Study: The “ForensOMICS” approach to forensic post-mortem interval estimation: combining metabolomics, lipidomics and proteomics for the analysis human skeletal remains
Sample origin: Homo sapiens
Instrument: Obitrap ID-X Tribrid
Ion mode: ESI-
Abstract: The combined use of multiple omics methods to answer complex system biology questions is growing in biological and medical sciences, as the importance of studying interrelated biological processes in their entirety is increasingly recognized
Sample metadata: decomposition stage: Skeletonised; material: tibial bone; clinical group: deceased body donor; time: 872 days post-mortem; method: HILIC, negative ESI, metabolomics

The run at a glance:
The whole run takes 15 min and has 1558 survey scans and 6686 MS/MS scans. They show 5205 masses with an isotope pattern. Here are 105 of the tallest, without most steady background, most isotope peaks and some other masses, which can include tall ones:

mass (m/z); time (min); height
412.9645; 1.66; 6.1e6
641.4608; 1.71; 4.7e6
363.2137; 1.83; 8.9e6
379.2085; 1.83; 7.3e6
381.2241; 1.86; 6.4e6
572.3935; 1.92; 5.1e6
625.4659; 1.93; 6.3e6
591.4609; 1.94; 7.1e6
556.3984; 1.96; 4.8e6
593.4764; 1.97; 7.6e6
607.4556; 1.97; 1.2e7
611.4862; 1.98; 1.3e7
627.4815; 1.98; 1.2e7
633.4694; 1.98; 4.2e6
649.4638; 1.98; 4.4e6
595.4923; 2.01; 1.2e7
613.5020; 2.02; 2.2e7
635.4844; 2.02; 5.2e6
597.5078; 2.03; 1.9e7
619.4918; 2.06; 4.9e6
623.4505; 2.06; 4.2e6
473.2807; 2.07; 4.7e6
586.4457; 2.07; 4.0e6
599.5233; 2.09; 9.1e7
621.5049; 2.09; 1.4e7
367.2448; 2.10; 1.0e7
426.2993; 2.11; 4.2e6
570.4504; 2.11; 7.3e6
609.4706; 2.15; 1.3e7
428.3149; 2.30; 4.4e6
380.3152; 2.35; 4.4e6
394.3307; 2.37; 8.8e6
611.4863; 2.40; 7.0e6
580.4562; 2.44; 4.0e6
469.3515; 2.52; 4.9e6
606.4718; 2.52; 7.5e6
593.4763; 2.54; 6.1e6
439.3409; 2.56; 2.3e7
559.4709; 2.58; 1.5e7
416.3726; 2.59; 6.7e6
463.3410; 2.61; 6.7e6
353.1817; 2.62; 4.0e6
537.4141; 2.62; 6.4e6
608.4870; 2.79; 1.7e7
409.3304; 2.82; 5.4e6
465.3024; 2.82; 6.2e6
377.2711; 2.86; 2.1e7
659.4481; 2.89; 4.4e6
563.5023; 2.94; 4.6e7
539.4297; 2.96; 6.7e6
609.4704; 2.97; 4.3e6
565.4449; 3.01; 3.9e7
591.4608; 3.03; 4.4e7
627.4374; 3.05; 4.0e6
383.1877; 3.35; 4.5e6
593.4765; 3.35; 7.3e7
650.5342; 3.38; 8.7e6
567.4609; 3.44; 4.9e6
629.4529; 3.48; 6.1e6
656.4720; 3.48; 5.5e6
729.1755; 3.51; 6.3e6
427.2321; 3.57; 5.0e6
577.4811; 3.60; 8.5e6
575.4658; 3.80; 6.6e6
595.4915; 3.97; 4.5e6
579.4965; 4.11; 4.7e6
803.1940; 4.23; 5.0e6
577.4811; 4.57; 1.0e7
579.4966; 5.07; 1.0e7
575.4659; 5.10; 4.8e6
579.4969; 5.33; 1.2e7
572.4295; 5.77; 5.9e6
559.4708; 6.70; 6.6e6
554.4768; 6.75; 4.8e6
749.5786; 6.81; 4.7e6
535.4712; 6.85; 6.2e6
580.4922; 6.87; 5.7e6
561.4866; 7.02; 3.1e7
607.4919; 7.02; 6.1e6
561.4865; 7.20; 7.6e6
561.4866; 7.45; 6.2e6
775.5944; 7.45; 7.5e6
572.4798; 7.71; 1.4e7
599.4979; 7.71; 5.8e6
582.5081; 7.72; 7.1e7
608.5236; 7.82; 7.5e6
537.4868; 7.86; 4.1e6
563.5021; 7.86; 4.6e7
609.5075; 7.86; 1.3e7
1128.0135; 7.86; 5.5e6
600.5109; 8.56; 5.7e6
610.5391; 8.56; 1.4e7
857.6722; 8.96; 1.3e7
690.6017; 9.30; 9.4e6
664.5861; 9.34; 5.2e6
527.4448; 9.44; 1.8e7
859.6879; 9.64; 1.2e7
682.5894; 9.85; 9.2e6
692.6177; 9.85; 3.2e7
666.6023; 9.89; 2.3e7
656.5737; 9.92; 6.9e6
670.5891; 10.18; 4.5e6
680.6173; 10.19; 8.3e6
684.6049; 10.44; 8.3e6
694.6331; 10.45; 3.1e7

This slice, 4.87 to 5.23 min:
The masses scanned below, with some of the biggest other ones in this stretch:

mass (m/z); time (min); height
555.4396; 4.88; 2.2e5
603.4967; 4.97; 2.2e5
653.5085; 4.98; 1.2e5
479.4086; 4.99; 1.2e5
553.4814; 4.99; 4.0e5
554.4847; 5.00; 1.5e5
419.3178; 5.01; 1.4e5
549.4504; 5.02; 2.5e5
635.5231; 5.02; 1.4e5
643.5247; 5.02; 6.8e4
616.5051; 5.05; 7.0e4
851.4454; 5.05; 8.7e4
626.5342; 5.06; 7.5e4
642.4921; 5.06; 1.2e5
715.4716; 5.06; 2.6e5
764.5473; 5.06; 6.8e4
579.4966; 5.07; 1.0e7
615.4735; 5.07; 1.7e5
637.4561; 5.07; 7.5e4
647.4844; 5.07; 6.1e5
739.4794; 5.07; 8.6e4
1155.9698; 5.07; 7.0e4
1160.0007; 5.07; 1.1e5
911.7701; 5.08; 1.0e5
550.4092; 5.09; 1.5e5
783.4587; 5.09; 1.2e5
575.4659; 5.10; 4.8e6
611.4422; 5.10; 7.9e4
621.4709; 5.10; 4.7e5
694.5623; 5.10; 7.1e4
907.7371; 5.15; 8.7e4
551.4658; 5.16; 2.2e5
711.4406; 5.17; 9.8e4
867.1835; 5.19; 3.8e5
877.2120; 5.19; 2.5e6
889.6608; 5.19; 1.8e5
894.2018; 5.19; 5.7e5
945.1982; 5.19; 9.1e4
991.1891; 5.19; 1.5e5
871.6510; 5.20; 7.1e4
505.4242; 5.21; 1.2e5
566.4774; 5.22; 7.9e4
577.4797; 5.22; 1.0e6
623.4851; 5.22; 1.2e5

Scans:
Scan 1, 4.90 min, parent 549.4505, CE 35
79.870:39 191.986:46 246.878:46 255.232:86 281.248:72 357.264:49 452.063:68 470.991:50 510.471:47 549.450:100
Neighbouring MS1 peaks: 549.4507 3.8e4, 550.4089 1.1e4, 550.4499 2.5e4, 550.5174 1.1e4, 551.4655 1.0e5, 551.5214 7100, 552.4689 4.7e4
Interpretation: Ion formula C34H61O5-; adduct and structure open. This scan alone may not settle the call.

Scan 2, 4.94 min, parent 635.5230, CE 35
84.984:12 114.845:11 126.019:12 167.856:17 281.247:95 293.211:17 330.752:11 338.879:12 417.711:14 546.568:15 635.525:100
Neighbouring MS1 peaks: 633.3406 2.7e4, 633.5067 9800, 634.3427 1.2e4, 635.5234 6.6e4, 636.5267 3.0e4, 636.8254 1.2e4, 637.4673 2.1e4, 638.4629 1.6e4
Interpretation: Tentative composition C39H71O6-.
Peak formulas, by exact mass:
  635.525 = C39H71O6- (precursor)
  293.211 = C18H29O3-
  281.247 = C18H33O2-

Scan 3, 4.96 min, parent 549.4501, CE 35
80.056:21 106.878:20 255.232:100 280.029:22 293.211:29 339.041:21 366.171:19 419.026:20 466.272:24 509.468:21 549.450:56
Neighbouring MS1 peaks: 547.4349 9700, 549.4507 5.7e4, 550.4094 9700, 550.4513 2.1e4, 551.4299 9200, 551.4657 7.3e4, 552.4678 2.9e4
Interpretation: Tentative composition C34H61O5-.

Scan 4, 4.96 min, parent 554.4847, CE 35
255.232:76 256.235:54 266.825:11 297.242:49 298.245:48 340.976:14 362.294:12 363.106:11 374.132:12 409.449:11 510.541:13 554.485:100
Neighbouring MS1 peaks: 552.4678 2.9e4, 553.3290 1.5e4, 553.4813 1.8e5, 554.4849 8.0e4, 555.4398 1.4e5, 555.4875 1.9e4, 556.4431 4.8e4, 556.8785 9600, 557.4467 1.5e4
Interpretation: Ion formula C34H65O5-; adduct and structure open. The selected precursor is its M+1 isotope peak.

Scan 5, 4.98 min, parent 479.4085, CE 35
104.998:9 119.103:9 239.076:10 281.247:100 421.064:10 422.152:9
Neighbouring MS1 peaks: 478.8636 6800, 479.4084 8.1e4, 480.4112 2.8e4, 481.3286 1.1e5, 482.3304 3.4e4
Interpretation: Tentative composition C30H55O4-.
Peak formulas, by exact mass:
  281.247 = C18H33O2- loss of C12H22O2

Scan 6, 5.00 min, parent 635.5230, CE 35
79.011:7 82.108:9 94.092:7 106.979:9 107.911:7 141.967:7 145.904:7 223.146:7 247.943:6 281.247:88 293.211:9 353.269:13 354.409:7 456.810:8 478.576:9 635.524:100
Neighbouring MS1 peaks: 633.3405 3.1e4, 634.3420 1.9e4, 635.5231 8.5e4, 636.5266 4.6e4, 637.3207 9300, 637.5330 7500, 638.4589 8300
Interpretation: Tentative composition C39H71O6-.
Peak formulas, by exact mass:
  635.524 = C39H71O6- (precursor)
  353.269 = C21H37O4-
  293.211 = C18H29O3-
  281.247 = C18H33O2-

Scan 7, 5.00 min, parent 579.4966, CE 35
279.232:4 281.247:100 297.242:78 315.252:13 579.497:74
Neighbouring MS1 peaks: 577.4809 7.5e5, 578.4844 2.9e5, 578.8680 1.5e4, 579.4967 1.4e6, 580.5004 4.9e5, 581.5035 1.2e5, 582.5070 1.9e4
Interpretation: Ion formula C36H67O5-; adduct and structure open.
Peak formulas, by exact mass:
  579.497 = C36H67O5- (precursor)
  315.252 = C18H35O4-
  297.242 = C18H33O3-
  281.247 = C18H33O2-
  279.232 = C18H31O2-

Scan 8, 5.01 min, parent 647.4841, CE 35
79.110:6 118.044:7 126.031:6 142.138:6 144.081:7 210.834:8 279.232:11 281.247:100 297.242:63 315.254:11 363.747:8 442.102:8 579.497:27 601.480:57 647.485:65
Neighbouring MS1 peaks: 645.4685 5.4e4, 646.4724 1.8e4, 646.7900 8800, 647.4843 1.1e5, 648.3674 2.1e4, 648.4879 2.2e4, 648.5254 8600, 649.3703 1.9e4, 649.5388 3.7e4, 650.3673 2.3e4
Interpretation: Comes out with scan 7, and the two masses fit one molecule, C36H68O5, as [M-H]- there and [M-H+HCOONa]- here. So this ion is probably C37H68NaO7-.
Peak formulas, by exact mass:
  647.485 = C37H68NaO7- (precursor)
  601.480 = C36H66NaO5- loss of CH2O2
  315.254 = C18H35O4-

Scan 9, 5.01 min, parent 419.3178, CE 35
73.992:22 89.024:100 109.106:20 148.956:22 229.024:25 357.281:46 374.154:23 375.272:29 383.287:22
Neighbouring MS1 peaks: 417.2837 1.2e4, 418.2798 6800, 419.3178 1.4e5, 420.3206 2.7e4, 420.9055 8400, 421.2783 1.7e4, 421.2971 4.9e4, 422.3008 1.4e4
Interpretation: Candidate ion formulas, none certain: C26H43O4- 0.21.

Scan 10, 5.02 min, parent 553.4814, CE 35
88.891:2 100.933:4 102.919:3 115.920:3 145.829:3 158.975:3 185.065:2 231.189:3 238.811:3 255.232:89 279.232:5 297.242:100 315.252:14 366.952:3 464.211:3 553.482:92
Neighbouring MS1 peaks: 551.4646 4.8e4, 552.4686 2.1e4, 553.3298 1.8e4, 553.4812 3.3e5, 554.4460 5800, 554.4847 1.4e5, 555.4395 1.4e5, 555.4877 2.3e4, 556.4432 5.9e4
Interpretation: Ion formula C34H65O5-; adduct and structure open.
Peak formulas, by exact mass:
  553.482 = C34H65O5- (precursor)
  315.252 = C18H35O4-
  297.242 = C18H33O3-
  279.232 = C18H31O2-
  255.232 = C16H31O2-

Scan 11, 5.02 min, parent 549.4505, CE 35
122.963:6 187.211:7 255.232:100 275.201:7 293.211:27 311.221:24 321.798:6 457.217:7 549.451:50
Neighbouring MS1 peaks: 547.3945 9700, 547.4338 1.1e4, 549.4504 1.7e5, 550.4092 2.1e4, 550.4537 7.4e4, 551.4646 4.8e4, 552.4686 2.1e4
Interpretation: Ion formula C34H61O5-; adduct and structure open.
Peak formulas, by exact mass:
  549.451 = C34H61O5- (precursor)
  311.221 = C18H31O4-
  293.211 = C18H29O3-
  275.201 = C18H27O2-
  255.232 = C16H31O2-

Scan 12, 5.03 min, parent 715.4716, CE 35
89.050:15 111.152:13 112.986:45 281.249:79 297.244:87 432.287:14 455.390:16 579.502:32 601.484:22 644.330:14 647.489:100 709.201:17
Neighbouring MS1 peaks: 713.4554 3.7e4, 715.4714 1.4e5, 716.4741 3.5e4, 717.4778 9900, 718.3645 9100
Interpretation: Ion C40H66F3O7-, likely [M+CF3COO]- of C38H66O5; structure open. This ion alone may not settle the call.
Peak formulas, by exact mass:
  297.244 = C18H33O3-
  281.249 = C18H33O2-
  112.986 = C2F3O2-

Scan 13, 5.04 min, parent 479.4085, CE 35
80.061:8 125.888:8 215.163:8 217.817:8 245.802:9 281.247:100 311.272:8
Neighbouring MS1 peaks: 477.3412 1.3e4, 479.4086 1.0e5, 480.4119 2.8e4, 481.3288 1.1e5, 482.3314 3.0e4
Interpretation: Tentative composition C30H55O4-.
Peak formulas, by exact mass:
  281.247 = C18H33O2- loss of C12H22O2
  215.163 = C12H23O3-
Chance of each structure for C30H56O4 [M-H]-:
  2-[(Z)-octadec-9-enoyl]oxydodecanoic acid, CCCCCCCCC=CCCCCCCCC(=O)OC(CCCCCCCCCC)C(=O)O (23%)
  7-[(Z)-octadec-9-enoyl]oxydodecanoic acid, CCCCCCCCC=CCCCCCCCC(=O)OC(CCCCC)CCCCCC(=O)O (12%)
  3-[(Z)-octadec-9-enoyl]oxydodecanoic acid, CCCCCCCCC=CCCCCCCCC(=O)OC(CCCCCCCCC)CC(=O)O (11%)
  none of these (54%)

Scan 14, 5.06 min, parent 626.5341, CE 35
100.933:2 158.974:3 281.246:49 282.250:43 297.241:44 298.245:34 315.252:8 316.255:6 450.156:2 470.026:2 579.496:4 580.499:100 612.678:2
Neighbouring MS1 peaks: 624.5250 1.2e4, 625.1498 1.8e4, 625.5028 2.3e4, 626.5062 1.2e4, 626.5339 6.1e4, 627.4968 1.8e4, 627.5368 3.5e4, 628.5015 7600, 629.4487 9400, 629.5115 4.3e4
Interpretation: Tentative composition C37H72NO6-. This scan alone may not settle the call.

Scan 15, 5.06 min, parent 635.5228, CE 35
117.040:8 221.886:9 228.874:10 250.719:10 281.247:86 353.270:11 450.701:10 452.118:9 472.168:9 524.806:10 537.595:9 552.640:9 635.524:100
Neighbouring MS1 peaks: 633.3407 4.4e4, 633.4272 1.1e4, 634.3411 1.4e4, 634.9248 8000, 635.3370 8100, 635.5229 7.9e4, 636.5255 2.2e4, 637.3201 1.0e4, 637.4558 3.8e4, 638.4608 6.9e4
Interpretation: Tentative composition C39H71O6-. This scan alone may not settle the call.
Peak formulas, by exact mass:
  635.524 = C39H71O6- (precursor)
  353.270 = C21H37O4-
  281.247 = C18H33O2-

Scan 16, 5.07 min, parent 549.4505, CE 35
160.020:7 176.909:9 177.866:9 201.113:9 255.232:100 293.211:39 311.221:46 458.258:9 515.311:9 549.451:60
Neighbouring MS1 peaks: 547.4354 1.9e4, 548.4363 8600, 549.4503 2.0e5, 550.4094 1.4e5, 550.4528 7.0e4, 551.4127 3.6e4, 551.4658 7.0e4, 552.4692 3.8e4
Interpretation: Ion formula C34H61O5-; adduct and structure open.
Peak formulas, by exact mass:
  549.451 = C34H61O5- (precursor)
  311.221 = C18H31O4-
  293.211 = C18H29O3-
  255.232 = C16H31O2-
  201.113 = C10H17O4-

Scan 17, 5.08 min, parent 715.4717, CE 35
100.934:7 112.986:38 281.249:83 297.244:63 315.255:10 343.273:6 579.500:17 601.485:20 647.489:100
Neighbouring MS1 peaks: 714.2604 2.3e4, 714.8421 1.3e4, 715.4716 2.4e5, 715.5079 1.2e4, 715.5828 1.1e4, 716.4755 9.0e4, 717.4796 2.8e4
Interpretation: Tentative composition C40H66F3O7-. This ion alone may not settle the call.
Peak formulas, by exact mass:
  315.255 = C18H35O4-
  297.244 = C18H33O3-
  281.249 = C18H33O2-
  112.986 = C2F3O2-

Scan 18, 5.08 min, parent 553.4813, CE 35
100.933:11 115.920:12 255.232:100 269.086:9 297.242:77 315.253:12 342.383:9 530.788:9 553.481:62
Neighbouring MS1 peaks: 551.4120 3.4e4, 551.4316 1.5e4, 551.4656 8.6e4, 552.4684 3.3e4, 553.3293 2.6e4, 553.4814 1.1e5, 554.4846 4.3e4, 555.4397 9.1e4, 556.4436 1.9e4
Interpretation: Ion formula C34H65O5-; adduct and structure open. Likely class: Fatty Acyls.
Peak formulas, by exact mass:
  553.481 = C34H65O5- (precursor)
  315.253 = C18H35O4-
  297.242 = C18H33O3-
  255.232 = C16H31O2-

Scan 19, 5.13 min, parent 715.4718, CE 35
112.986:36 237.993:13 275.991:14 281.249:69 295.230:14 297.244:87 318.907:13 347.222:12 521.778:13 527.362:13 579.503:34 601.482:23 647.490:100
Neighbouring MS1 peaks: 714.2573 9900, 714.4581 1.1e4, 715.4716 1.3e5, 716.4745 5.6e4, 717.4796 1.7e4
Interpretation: Ion C40H66F3O7-, likely [M+CF3COO]- of C38H66O5; structure open. This ion alone may not settle the call.
Peak formulas, by exact mass:
  297.244 = C18H33O3-
  295.230 = C15H32FO4-
  281.249 = C18H33O2-
  112.986 = C2F3O2-

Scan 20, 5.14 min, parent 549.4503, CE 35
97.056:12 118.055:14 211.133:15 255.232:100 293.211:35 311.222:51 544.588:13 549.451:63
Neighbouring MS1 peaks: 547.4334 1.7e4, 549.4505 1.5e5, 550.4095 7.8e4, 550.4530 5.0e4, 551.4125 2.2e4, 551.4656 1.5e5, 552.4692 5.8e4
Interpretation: Ion formula C34H61O5-; adduct and structure open.
Peak formulas, by exact mass:
  549.451 = C34H61O5- (precursor)
  311.222 = C18H31O4-
  293.211 = C18H29O3-
  255.232 = C16H31O2-
  211.133 = C12H19O3-

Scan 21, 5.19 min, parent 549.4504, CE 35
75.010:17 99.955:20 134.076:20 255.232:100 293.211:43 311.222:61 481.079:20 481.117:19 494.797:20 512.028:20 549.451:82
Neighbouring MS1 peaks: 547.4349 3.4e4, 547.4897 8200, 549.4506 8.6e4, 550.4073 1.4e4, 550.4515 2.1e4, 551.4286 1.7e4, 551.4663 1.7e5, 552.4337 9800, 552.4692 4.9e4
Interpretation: Tentative composition C34H61O5-.
Peak formulas, by exact mass:
  549.451 = C34H61O5- (precursor)
  311.222 = C18H31O4-
  293.211 = C18H29O3-
  255.232 = C16H31O2-

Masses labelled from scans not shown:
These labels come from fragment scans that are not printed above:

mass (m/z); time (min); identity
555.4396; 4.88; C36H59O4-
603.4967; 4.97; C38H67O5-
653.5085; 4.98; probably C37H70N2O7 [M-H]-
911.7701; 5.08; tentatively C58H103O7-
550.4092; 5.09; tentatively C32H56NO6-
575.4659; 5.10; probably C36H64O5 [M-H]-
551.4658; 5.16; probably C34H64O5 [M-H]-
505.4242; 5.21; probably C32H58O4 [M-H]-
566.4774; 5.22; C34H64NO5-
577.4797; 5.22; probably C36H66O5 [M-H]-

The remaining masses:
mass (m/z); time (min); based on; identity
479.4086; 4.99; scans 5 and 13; tentatively C30H55O4-
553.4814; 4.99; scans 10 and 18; C34H65O5-
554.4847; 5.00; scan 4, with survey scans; probably an isotope peak of 553.4814
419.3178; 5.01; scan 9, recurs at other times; unknown (perhaps background, or a peak's tail)
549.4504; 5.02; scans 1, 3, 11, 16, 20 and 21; probably C34H61O5-
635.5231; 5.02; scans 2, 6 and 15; tentatively C39H71O6-
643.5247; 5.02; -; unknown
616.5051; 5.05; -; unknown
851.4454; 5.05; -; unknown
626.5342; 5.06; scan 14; tentatively C37H72NO6-
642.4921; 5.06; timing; probably [M+NO3]- of the molecule that gives 579.4966 (C36H68O5)
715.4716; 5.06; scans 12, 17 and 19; probably C38H66O5 [M+CF3COO]-
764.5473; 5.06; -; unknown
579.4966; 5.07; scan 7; C36H67O5-, which with 615.4735, 642.4921 and 1160.0007 fits [M-H]- of C36H68O5
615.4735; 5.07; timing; probably [M+Cl]- of the molecule that gives 579.4966 (C36H68O5)
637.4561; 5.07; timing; probably [M+Cl]- of the molecule that gives 715.4716 (C38H66O5)
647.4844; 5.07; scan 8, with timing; tentatively C37H68NaO7-, though it may just be [M+HCOO]- of the molecule that gives 715.4716 (C38H66O5)
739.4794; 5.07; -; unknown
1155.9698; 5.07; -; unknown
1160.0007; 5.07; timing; probably [2M-H]- of the molecule that gives 579.4966 (C36H68O5)
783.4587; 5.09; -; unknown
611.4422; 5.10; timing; probably [M+Cl]- of the molecule that gives 575.4659 (C36H64O5)
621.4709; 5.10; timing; probably [M+HCOO]- of the molecule that gives 575.4659 (C36H64O5)
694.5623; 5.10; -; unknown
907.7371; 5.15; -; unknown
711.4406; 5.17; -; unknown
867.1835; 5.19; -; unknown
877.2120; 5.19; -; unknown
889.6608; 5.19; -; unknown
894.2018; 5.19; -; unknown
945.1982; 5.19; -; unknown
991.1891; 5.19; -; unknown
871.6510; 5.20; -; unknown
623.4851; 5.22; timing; probably [M+HCOO]- of the molecule that gives 577.4797 (C36H66O5)

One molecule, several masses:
- At 5.06 min, 2 masses probably come from one molecule, C38H66O5: 715.4716 [M+CF3COO]- and 637.4561 [M+Cl]-.
- At 5.07 min, 4 masses probably come from one molecule, C36H68O5: 579.4966 [M-H]-, 615.4735 [M+Cl]-, 642.4921 [M+NO3]- and 1160.0007 [2M-H]-.
- At 5.10 min, 3 masses probably come from one molecule, C36H64O5: 575.4659 [M-H]-, 621.4709 [M+HCOO]- and 611.4422 [M+Cl]-.
- At 5.22 min, 2 masses probably come from one molecule, C36H66O5: 577.4797 [M-H]- and 623.4851 [M+HCOO]-.